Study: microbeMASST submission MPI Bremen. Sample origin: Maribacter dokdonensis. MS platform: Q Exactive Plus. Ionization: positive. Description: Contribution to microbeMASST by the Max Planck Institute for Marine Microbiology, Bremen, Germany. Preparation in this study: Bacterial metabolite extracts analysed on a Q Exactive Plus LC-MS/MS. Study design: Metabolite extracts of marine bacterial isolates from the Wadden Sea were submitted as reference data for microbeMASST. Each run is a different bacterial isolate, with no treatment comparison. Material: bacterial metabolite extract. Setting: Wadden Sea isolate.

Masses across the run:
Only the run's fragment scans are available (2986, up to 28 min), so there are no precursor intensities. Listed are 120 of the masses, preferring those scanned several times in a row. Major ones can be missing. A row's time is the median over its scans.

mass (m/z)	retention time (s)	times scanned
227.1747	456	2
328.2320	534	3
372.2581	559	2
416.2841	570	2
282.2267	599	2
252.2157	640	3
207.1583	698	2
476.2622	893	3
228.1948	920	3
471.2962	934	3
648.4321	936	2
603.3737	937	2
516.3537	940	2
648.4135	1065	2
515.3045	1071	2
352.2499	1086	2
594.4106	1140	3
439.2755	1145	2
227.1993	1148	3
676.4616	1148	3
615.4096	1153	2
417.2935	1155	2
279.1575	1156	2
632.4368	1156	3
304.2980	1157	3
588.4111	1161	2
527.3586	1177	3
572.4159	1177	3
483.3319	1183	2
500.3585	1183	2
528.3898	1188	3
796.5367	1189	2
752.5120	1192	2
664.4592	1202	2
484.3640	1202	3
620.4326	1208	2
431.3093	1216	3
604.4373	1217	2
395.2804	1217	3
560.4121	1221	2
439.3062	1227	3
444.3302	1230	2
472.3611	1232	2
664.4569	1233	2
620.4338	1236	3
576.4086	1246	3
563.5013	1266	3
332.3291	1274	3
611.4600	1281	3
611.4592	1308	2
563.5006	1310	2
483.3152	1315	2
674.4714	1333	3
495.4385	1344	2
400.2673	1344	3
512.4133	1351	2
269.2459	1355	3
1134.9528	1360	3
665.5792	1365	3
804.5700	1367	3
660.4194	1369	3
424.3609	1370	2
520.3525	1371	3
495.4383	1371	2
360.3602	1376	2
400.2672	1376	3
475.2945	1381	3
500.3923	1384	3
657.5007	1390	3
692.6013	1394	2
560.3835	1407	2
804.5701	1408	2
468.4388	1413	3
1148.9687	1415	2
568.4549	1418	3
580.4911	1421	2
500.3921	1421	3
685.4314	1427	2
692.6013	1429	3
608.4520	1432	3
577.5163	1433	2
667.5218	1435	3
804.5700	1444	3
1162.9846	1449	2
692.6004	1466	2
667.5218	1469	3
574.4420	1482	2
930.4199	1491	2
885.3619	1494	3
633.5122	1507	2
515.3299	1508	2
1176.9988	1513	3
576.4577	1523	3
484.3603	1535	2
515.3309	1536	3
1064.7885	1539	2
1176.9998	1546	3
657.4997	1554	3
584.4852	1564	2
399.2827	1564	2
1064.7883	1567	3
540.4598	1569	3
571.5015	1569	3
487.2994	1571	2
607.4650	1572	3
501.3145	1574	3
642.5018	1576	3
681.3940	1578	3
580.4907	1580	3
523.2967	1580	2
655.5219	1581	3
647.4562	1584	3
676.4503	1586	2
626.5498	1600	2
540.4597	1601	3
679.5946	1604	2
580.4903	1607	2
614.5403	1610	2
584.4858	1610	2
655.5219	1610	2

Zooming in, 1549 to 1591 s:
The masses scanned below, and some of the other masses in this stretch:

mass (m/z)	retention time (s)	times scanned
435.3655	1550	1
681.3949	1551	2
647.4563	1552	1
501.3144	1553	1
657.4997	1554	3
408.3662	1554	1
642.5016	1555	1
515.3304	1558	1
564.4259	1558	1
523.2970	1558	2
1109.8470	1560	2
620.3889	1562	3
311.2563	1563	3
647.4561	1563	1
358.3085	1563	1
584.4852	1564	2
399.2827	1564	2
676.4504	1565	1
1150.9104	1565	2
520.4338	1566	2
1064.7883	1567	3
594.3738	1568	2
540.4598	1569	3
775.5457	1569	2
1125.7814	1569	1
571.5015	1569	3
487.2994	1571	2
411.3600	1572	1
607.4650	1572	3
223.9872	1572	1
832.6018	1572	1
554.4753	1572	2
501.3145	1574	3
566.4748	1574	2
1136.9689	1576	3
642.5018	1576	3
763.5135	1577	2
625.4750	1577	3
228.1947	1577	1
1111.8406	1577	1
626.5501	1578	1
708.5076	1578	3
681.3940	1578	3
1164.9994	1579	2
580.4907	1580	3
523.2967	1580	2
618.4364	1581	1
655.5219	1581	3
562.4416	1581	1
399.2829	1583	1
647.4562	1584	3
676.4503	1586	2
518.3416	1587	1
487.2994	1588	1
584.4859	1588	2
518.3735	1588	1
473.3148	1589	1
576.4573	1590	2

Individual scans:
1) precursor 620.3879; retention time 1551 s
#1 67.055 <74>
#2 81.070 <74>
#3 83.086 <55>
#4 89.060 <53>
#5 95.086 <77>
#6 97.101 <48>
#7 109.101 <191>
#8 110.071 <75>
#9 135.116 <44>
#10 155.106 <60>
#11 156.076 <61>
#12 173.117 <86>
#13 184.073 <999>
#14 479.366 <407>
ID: Ion formula C31H59NO9P+; adduct and structure open. Estimated probability 0.96.
Assigned peaks: m/z 184.073 C5H15NO4P+; m/z 173.117 C9H17O3+; m/z 155.106 C9H15O2+; m/z 135.116 C10H15+; m/z 109.101 C8H13+; m/z 97.101 C7H13+; m/z 95.086 C7H11+; m/z 83.086 C6H11+; m/z 81.070 C6H9+; m/z 67.055 C5H7+

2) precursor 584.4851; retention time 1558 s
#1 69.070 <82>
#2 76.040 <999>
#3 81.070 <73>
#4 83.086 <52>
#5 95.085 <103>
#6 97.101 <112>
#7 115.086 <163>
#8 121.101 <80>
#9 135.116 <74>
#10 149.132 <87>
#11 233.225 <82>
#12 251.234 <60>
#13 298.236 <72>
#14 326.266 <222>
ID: C34H66NO6+; most likely C34H65NO6 as [M+H]+. No structure assigned. Estimated probability 0.76.
Assigned peaks: m/z 298.236 C17H32NO3+; m/z 233.225 C17H29+; m/z 149.132 C11H17+; m/z 135.116 C10H15+; m/z 121.101 C9H13+; m/z 97.101 C7H13+; m/z 95.085 C7H11+; m/z 83.086 C6H11+; m/z 81.070 C6H9+; m/z 76.040 C2H6NO2+; m/z 69.070 C5H9+
Ranked candidates for C34H65NO6 [M+H]+: CC(C)CCCCCCCCCCCC(CC(=O)NCC(=O)O)OC(=O)CC(O)CCCCCCCCCC(C)C (in silico), p=0.12; something else, p=0.88

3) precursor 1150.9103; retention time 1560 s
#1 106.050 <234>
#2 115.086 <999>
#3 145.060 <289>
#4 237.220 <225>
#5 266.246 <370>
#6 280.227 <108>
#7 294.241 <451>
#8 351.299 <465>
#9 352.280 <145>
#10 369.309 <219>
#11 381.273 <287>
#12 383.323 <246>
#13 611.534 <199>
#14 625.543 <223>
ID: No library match. No formula scored well. Low-mass fragments fit 145.060 C5H9N2O3+, 115.086 C5H11N2O+, 106.050 C3H8NO3+.

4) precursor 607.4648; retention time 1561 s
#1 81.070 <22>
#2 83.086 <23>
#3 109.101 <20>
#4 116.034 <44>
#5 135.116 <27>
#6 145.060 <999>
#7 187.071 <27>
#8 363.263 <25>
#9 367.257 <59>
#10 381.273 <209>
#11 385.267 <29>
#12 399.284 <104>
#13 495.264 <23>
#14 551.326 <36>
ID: Best ion formula, uncertain: C35H63N2O6+. Another ion of the same compound would help confirm this. Estimated probability 0.88.
Assigned peaks: m/z 399.284 C21H39N2O5+; m/z 381.273 C21H37N2O4+; m/z 367.257 C20H35N2O4+; m/z 145.060 C5H9N2O3+; m/z 116.034 C4H6NO3+

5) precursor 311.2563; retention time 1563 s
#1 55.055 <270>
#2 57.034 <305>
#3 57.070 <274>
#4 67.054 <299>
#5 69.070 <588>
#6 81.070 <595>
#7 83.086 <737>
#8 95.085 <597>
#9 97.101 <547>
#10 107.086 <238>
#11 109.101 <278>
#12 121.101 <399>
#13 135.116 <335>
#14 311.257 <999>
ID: A weak lead: MG 16:1, C19H36O4, [M+H-H2O]+. Estimated probability 0.53.
Assigned peaks: m/z 311.257 precursor; m/z 135.116 C10H15+; m/z 121.101 C9H13+; m/z 109.101 C8H13+; m/z 107.086 C8H11+; m/z 97.101 C7H13+; m/z 95.085 C7H11+; m/z 83.086 C6H11+; m/z 81.070 C6H9+; m/z 69.070 C5H9+; m/z 67.054 C5H7+; m/z 57.070 C4H9+; m/z 57.034 C3H5O+; m/z 55.055 C4H7+

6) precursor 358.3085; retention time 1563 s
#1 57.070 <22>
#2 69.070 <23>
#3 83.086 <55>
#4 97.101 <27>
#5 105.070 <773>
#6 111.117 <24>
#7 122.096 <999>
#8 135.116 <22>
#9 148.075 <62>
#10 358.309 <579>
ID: C24H40NO+; most likely C24H39NO as [M+H]+. No structure assigned. Estimated probability 0.95.
Assigned peaks: m/z 358.309 precursor; m/z 148.075 C9H10NO+; m/z 122.096 C8H12N+; m/z 105.070 C8H9+; m/z 83.086 C6H11+

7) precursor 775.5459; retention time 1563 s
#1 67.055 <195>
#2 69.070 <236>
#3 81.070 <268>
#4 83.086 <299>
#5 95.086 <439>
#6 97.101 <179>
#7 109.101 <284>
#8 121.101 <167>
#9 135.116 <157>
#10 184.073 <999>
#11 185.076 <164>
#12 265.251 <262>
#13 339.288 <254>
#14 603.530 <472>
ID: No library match. No formula scored well. Low-mass fragments fit 135.116 C10H15+, 121.101 C9H13+, 109.101 C8H13+, 97.101 C7H13+, 95.086 C7H11+, 83.086 C6H11+, 81.070 C6H9+, 69.070 C5H9+, 67.055 C5H7+.

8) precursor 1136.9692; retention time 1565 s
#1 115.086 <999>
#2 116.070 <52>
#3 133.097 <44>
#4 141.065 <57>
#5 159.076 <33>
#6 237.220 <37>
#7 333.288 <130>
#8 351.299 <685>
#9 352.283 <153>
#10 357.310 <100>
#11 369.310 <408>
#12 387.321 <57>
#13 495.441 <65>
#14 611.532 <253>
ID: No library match. No formula scored well. Low-mass fragments fit 116.070 C5H10NO2+, 115.086 C5H11N2O+.

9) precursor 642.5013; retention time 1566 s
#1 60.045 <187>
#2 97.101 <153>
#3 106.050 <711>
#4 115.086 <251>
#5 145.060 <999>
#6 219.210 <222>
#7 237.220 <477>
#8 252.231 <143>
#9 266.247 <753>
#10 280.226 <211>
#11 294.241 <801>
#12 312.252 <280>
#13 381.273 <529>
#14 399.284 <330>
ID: C35H68N3O7+; most likely C35H64N2O7 as [M+NH4]+. No structure assigned. Estimated probability 0.95.
Assigned peaks: m/z 399.284 C21H39N2O5+; m/z 381.273 C21H37N2O4+; m/z 312.252 C18H34NO3+; m/z 294.241 C18H32NO2+; m/z 280.226 C17H30NO2+; m/z 266.247 C17H32NO+; m/z 252.231 C16H30NO+; m/z 219.210 C16H27+; m/z 145.060 C5H9N2O3+; m/z 115.086 C5H11N2O+; m/z 106.050 C3H8NO3+; m/z 97.101 C7H13+; m/z 60.045 C2H6NO+
Ranked candidates for C35H64N2O7 [M+NH4]+: CCCCC=CCCCCCCCC(=O)OC(CCCCCCCC)CCCCCCC(=O)NCC(=O)NC(CO)C(=O)O, p=0.20; something else, p=0.80

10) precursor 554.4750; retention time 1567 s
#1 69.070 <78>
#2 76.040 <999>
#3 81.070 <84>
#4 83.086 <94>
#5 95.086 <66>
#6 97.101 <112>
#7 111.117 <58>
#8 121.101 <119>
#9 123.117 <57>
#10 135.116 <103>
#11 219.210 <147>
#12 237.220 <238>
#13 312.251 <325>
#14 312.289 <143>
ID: C33H64NO5+; most likely C33H63NO5 as [M+H]+. No structure assigned. Estimated probability 1.00.
Assigned peaks: m/z 312.289 C19H38NO2+; m/z 237.220 C16H29O+; m/z 219.210 C16H27+; m/z 135.116 C10H15+; m/z 123.117 C9H15+; m/z 121.101 C9H13+; m/z 111.117 C8H15+; m/z 97.101 C7H13+; m/z 95.086 C7H11+; m/z 83.086 C6H11+; m/z 81.070 C6H9+; m/z 76.040 C2H6NO2+; m/z 69.070 C5H9+
Ranked candidates for C33H63NO5 [M+H]+: Topostin B-553, CCCCCCCCCCCCCC(CC(=O)NCC(=O)O)OC(=O)CCCCCCCCCCCC(C)C, p=0.15; CC(C)CCCCCCCCCCCC(=O)OC(CCCCCCCCCCC(C)C)CC(=O)NCC(=O)O, p=0.12; something else, p=0.73

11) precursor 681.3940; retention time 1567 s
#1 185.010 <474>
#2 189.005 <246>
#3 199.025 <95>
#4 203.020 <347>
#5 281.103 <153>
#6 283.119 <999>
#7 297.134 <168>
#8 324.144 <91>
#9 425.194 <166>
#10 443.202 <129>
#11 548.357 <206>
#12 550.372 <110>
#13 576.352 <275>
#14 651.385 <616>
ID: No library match. No formula scored well. Precursor loses CH2O to 651.385.

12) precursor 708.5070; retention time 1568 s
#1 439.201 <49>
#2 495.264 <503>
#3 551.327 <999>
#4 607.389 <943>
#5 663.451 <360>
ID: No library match. Candidate ion formulas, none certain: C46H66N3O3+ 0.08. Precursor loses C2H7N to 663.451.

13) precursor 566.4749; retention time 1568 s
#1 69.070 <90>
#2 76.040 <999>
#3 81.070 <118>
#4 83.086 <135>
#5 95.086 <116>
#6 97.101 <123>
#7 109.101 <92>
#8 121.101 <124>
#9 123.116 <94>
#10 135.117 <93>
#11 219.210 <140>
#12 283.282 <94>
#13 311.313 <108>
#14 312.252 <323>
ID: C34H64NO5+; most likely C34H63NO5 as [M+H]+. No structure assigned. Estimated probability 0.96. Likely class: Carboxylic acids and derivatives.
Assigned peaks: m/z 312.252 C18H34NO3+; m/z 219.210 C16H27+; m/z 135.117 C10H15+; m/z 123.116 C9H15+; m/z 121.101 C9H13+; m/z 109.101 C8H13+; m/z 97.101 C7H13+; m/z 95.086 C7H11+; m/z 83.086 C6H11+; m/z 81.070 C6H9+; m/z 76.040 C2H6NO2+; m/z 69.070 C5H9+
Ranked candidates for C34H63NO5 [M+H]+: CC(C)CCCCCCCC=CCCC(=O)OC(CCCCCCCCCCCC(C)C)CC(=O)NCC(=O)O, p=0.21; CCCCCC=CCCCCCCCC(=O)OC(CCCCCCCC)CCCCCCCC(=O)NCC(=O)O, p=0.07; 2-[8-[(Z)-hexadec-9-enoyl]oxyhexadecanoylamino]acetic acid, CCCCCCC=CCCCCCCCC(=O)OC(CCCCCCCC)CCCCCCC(=O)NCC(=O)O, p=0.03; something else, p=0.69

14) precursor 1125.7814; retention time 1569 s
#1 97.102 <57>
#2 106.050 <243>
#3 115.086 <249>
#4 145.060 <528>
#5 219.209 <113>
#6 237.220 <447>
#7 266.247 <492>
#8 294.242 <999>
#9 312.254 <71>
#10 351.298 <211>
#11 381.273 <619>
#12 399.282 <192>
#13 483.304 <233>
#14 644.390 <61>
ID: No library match. No formula scored well. Low-mass fragments fit 145.060 C5H9N2O3+, 115.086 C5H11N2O+, 106.050 C3H8NO3+, 97.102 C7H13+.

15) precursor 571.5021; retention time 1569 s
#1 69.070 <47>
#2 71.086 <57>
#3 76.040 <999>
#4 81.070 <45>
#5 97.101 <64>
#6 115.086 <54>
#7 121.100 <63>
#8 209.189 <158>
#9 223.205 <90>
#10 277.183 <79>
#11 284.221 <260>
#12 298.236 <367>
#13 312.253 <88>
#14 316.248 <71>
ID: C33H67N2O5+; most likely C33H63NO5 as [M+NH4]+. No structure assigned. Estimated probability 0.99. Likely class: Carboxylic acids and derivatives.
Assigned peaks: m/z 316.248 C17H34NO4+; m/z 312.253 C18H34NO3+; m/z 298.236 C17H32NO3+; m/z 284.221 C16H30NO3+; m/z 223.205 C15H27O+; m/z 209.189 C14H25O+; m/z 121.100 C9H13+; m/z 115.086 C5H11N2O+; m/z 97.101 C7H13+; m/z 81.070 C6H9+; m/z 76.040 C2H6NO2+; m/z 71.086 C5H11+; m/z 69.070 C5H9+
Ranked candidates for C33H63NO5 [M+NH4]+: 2-(8-heptadecanoyloxytetradecanoylamino)acetic acid, CCCCCCCCCCCCCCCCC(=O)OC(CCCCCC)CCCCCCC(=O)NCC(=O)O, p=0.05; Topostin B-553, CCCCCCCCCCCCCC(CC(=O)NCC(=O)O)OC(=O)CCCCCCCCCCCC(C)C, p=0.05; something else, p=0.90

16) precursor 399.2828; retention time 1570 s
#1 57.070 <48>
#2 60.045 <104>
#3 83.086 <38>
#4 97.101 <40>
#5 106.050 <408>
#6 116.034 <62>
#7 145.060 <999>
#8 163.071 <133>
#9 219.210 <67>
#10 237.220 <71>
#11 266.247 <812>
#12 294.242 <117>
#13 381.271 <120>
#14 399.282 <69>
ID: Ion formula C21H39N2O5+; adduct and structure open. May be an in-source fragment. Estimated probability 0.95.
Assigned peaks: m/z 399.282 precursor; m/z 294.242 C18H32NO2+; m/z 266.247 C17H32NO+; m/z 237.220 C16H29O+; m/z 219.210 C16H27+; m/z 163.071 C5H11N2O4+; m/z 145.060 C5H9N2O3+; m/z 116.034 C4H6NO3+; m/z 106.050 C3H8NO3+; m/z 60.045 C2H6NO+; m/z 57.070 C4H9+

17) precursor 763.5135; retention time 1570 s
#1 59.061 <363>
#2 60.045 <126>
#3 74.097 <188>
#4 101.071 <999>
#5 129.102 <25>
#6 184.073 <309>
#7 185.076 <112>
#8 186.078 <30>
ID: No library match. No formula scored well. Low-mass fragments fit 101.071 C4H9N2O+, 74.097 C4H12N+, 60.045 C2H6NO+, 59.061 C2H7N2+.

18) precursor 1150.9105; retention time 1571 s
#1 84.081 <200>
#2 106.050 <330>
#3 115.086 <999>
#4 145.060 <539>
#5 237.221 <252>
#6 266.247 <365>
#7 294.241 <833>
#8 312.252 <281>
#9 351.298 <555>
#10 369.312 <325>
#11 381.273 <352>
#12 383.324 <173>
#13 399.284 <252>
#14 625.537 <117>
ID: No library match. No formula scored well. Low-mass fragments fit 145.060 C5H9N2O3+, 115.086 C5H11N2O+, 106.050 C3H8NO3+, 84.081 C5H10N+. Commonly read as 84.081 (lysine or pipecolate immonium), though other structures fit.

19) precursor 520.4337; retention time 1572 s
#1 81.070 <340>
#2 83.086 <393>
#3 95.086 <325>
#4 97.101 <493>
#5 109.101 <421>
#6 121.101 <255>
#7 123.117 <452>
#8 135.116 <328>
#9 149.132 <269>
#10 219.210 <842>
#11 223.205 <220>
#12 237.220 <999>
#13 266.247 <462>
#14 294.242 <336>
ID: Ion formula C32H58NO4+; adduct and structure open. Estimated probability 0.94.
Assigned peaks: m/z 294.242 C18H32NO2+; m/z 266.247 C17H32NO+; m/z 237.220 C16H29O+; m/z 223.205 C15H27O+; m/z 219.210 C16H27+; m/z 149.132 C11H17+; m/z 135.116 C10H15+; m/z 123.117 C9H15+; m/z 121.101 C9H13+; m/z 109.101 C8H13+; m/z 97.101 C7H13+; m/z 95.086 C7H11+; m/z 83.086 C6H11+; m/z 81.070 C6H9+

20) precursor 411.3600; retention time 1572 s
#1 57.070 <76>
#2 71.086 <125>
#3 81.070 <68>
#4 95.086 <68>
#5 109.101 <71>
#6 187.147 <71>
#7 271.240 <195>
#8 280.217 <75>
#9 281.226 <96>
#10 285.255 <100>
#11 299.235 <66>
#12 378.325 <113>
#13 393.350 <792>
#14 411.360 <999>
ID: Ion formula C29H47O+; adduct and structure open. Estimated probability 1.00.
Assigned peaks: m/z 411.360 precursor; m/z 393.350 C29H45+ (H2O lost); m/z 281.226 C21H29+; m/z 109.101 C8H13+; m/z 95.086 C7H11+; m/z 81.070 C6H9+; m/z 71.086 C5H11+; m/z 57.070 C4H9+
Ranked candidates for C29H46O [M+H]+: 4,4-Dimethylcholesta-8,14,24-trienol, CC(C)=CCCC(C)C1CC=C2C3=C(CCC21C)C1(C)CCC(O)C(C)(C)C1CC3, p=0.28; something else, p=0.72

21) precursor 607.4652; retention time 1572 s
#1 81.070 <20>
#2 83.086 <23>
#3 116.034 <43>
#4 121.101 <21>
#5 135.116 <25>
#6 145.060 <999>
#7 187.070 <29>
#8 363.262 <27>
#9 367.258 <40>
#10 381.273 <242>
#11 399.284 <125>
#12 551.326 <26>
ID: Comes out with scan 9, and together they fit one molecule, C35H64N2O7, as [M+NH4]+ there and [M+H-H2O]+ here. The ion is then C35H63N2O6+.
Assigned peaks: m/z 399.284 C21H39N2O5+; m/z 381.273 C21H37N2O4+; m/z 367.258 C20H35N2O4+; m/z 145.060 C5H9N2O3+; m/z 116.034 C4H6NO3+

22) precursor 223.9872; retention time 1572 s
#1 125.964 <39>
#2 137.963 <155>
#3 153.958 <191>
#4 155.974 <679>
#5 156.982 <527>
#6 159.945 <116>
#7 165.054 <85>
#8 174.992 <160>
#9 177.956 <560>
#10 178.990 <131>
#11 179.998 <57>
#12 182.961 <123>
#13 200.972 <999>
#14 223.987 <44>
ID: Likely inorganic or metal-containing ion. Estimated probability 0.80.

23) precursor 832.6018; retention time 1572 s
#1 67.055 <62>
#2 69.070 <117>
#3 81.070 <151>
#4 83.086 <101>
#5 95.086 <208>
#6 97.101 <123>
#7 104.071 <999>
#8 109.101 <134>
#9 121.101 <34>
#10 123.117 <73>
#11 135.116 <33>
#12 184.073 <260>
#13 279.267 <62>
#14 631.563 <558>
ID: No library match. No formula scored well. Low-mass fragments fit 123.117 C9H15+, 109.101 C8H13+, 104.071 C4H10NO2+, 97.101 C7H13+, 95.086 C7H11+, 83.086 C6H11+, 81.070 C6H9+, 69.070 C5H9+, 67.055 C5H7+.

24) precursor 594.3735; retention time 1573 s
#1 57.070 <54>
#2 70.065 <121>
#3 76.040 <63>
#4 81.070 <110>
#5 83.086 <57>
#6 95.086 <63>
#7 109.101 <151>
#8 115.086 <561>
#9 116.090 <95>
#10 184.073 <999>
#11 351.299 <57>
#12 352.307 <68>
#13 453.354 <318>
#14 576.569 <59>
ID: Best ion formula, uncertain: C29H57NO9P+. Estimated probability 0.53.
Assigned peaks: m/z 184.073 C5H15NO4P+; m/z 109.101 C8H13+; m/z 95.086 C7H11+; m/z 83.086 C6H11+; m/z 81.070 C6H9+; m/z 76.040 C2H6NO2+; m/z 70.065 C4H8N+; m/z 57.070 C4H9+

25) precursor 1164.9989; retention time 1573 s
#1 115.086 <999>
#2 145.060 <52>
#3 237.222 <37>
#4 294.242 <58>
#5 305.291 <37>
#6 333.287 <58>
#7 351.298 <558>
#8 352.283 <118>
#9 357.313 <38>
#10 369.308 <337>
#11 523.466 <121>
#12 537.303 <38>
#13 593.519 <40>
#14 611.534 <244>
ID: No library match. No formula scored well. Low-mass fragments fit 145.060 C5H9N2O3+, 115.086 C5H11N2O+.

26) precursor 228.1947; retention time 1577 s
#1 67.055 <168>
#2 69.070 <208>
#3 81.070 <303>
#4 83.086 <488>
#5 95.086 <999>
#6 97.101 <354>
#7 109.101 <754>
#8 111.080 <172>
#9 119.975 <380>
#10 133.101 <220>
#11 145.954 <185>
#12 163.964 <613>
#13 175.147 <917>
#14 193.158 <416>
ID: Ion formula C13H26NO2+; adduct and structure open. Estimated probability 0.99.
Assigned peaks: m/z 193.158 C13H21O+ (H2O + NH3 lost); m/z 175.147 C13H19+ (2 H2O + NH3 lost); m/z 133.101 C10H13+; m/z 111.080 C7H11O+; m/z 109.101 C8H13+; m/z 97.101 C7H13+; m/z 95.086 C7H11+; m/z 83.086 C6H11+; m/z 81.070 C6H9+; m/z 69.070 C5H9+; m/z 67.055 C5H7+

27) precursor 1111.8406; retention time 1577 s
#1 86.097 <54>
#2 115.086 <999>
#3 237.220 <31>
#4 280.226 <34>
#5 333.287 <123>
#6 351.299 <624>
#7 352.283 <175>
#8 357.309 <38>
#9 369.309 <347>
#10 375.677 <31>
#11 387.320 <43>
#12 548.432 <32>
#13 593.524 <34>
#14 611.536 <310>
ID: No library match. No formula scored well. Low-mass fragments fit 115.086 C5H11N2O+, 86.097 C5H12N+.

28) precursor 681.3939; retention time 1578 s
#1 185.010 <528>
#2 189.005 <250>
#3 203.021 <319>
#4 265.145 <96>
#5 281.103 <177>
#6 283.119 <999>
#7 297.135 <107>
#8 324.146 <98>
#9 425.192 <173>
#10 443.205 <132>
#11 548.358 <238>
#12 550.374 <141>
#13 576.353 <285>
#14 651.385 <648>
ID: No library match. No formula scored well. Precursor loses CH2O to 651.385.

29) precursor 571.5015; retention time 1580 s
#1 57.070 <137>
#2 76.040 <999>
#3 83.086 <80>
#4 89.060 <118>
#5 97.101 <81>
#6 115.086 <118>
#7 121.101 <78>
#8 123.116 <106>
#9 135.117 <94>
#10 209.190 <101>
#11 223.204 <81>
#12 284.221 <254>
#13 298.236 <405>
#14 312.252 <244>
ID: C33H67N2O5+; most likely C33H63NO5 as [M+NH4]+. No structure assigned. Estimated probability 0.96.
Assigned peaks: m/z 312.252 C18H34NO3+; m/z 284.221 C16H30NO3+; m/z 209.190 C14H25O+; m/z 135.117 C10H15+; m/z 123.116 C9H15+; m/z 121.101 C9H13+; m/z 115.086 C5H11N2O+; m/z 97.101 C7H13+; m/z 83.086 C6H11+; m/z 76.040 C2H6NO2+; m/z 57.070 C4H9+
Ranked candidates for C33H63NO5 [M+NH4]+: 2-(8-heptadecanoyloxytetradecanoylamino)acetic acid, CCCCCCCCCCCCCCCCC(=O)OC(CCCCCC)CCCCCCC(=O)NCC(=O)O, p=0.05; Topostin B-553, CCCCCCCCCCCCCC(CC(=O)NCC(=O)O)OC(=O)CCCCCCCCCCCC(C)C, p=0.05; something else, p=0.90

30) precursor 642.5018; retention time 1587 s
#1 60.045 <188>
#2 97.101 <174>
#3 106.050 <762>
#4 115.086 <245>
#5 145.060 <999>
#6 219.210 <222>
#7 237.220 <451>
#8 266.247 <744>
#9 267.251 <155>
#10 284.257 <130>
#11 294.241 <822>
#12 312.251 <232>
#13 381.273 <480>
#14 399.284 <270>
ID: C35H68N3O7+; most likely C35H64N2O7 as [M+NH4]+. No structure assigned. Estimated probability 0.95.
Assigned peaks: m/z 399.284 C21H39N2O5+; m/z 381.273 C21H37N2O4+; m/z 294.241 C18H32NO2+; m/z 284.257 C17H34NO2+; m/z 266.247 C17H32NO+; m/z 237.220 C16H29O+; m/z 219.210 C16H27+; m/z 145.060 C5H9N2O3+; m/z 115.086 C5H11N2O+; m/z 106.050 C3H8NO3+; m/z 97.101 C7H13+; m/z 60.045 C2H6NO+
Ranked candidates for C35H64N2O7 [M+NH4]+: CCCCC=CCCCCCCCC(=O)OC(CCCCCCCC)CCCCCCC(=O)NCC(=O)NC(CO)C(=O)O, p=0.20; something else, p=0.80

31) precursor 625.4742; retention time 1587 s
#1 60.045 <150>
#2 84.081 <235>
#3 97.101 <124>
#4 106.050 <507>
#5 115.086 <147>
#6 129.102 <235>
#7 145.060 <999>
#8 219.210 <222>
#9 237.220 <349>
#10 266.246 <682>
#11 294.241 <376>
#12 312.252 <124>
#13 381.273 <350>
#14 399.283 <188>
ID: Tentatively CCCCCC=CCCCCCCCC(=O)OC(CCCCCCC)CCCCCCC(=O)NCC(=O)NC(CO)C(=O)O or a related isomer (C35H64N2O7, [M+H]+). Estimated probability 0.51.
Assigned peaks: m/z 399.283 C21H39N2O5+; m/z 381.273 C21H37N2O4+; m/z 312.252 C18H34NO3+; m/z 294.241 C18H32NO2+; m/z 266.246 C17H32NO+; m/z 237.220 C16H29O+; m/z 219.210 C16H27+; m/z 145.060 C5H9N2O3+; m/z 129.102 C6H13N2O+; m/z 115.086 C5H11N2O+; m/z 106.050 C3H8NO3+; m/z 97.101 C7H13+; m/z 84.081 C5H10N+; m/z 60.045 C2H6NO+
Ranked candidates for C35H64N2O7 [M+H]+: CCCCCC=CCCCCCCCC(=O)OC(CCCCCCC)CCCCCCC(=O)NCC(=O)NC(CO)C(=O)O, p=0.08; CCCCC=CCCCCCCCC(=O)OC(CCCCCCCC)CCCCCCC(=O)NCC(=O)NC(CO)C(=O)O, p=0.07; CC(C)CCCCCCCC=CCCC(=O)OC(CCCCCCCCCC(C)C)CC(=O)NCC(=O)NC(CO)C(=O)O (in silico), p=0.03; something else, p=0.82

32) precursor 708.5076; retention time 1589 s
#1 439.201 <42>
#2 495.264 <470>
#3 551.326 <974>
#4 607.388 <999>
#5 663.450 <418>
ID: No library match. Candidate ion formulas, none certain: C44H71NO4P+ 0.16.

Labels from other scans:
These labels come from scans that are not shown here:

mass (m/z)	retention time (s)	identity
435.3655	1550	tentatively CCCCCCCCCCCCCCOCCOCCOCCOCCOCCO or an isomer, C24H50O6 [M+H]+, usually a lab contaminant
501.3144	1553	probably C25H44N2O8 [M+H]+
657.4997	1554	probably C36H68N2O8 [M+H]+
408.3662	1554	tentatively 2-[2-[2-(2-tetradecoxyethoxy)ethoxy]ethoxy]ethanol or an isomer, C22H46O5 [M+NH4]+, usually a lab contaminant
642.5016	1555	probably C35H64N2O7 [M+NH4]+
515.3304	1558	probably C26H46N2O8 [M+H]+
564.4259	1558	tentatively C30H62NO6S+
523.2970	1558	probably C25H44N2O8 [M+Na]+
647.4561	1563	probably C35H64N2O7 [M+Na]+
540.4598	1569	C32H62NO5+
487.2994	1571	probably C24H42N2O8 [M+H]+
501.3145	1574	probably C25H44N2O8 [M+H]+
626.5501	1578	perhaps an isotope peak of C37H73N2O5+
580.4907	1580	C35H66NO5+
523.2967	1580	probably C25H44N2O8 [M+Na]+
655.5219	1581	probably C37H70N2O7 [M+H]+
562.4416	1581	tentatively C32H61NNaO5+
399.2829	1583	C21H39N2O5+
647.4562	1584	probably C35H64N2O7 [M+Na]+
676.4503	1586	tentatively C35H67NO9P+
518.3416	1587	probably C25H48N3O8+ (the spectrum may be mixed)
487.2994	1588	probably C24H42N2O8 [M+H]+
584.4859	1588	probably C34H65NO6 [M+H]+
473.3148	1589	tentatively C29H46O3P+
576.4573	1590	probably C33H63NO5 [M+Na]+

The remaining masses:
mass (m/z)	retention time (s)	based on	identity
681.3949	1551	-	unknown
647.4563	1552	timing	probably [M+Na]+ of the molecule that gives 642.5016 (C35H64N2O7)
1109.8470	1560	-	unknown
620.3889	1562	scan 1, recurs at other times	C31H59NO9P+ (perhaps background, or a peak's tail)
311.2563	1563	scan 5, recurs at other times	tentatively MG 16:1, C19H36O4 [M+H-H2O]+ (perhaps background, or a peak's tail)
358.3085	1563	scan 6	probably C24H39NO [M+H]+
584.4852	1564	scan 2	probably C34H65NO6 [M+H]+
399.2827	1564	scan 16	C21H39N2O5+
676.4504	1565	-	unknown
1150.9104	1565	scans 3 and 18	unknown
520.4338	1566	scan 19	C32H58NO4+
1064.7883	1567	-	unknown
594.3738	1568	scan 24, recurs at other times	tentatively C29H57NO9P+ (perhaps background, or a peak's tail)
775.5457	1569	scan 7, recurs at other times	unknown (perhaps background, or a peak's tail)
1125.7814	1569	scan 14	unknown
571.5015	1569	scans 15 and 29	probably C33H63NO5 [M+NH4]+
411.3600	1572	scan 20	C29H47O+
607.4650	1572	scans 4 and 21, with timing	probably [M+H-H2O]+ of the molecule that gives 642.5018 (C35H64N2O7)
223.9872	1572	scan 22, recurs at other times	probably an inorganic or metal-containing ion (perhaps background, or a peak's tail)
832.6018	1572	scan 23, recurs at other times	unknown (perhaps background, or a peak's tail)
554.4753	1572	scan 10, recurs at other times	probably C33H63NO5 [M+H]+ (perhaps background, or a peak's tail)
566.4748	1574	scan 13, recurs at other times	probably C34H63NO5 [M+H]+ (perhaps background, or a peak's tail)
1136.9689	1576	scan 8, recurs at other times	unknown (perhaps background, or a peak's tail)
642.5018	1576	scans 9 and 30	probably C35H64N2O7 [M+NH4]+
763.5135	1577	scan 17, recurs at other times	unknown (perhaps background, or a peak's tail)
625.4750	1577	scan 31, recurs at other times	tentatively CCCCCC=CCCCCCCCC(=O)OC(CCCCCCC)CCCCCCC(=O)NCC(=O)NC(CO)C(=O)O or an isomer, C35H64N2O7 [M+H]+ (perhaps background, or a peak's tail)
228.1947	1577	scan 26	C13H26NO2+
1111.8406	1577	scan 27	unknown
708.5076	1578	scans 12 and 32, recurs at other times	unknown (perhaps background, or a peak's tail)
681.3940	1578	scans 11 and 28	unknown
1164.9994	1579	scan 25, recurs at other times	unknown (perhaps background, or a peak's tail)
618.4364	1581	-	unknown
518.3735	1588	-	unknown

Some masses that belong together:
- At 1555 s, 2 masses probably come from one molecule, C35H64N2O7: 642.5016 [M+NH4]+ and 647.4563 [M+Na]+.
- At 1576 s, 2 masses probably come from one molecule, C35H64N2O7: 642.5018 [M+NH4]+ and 607.4650 [M+H-H2O]+.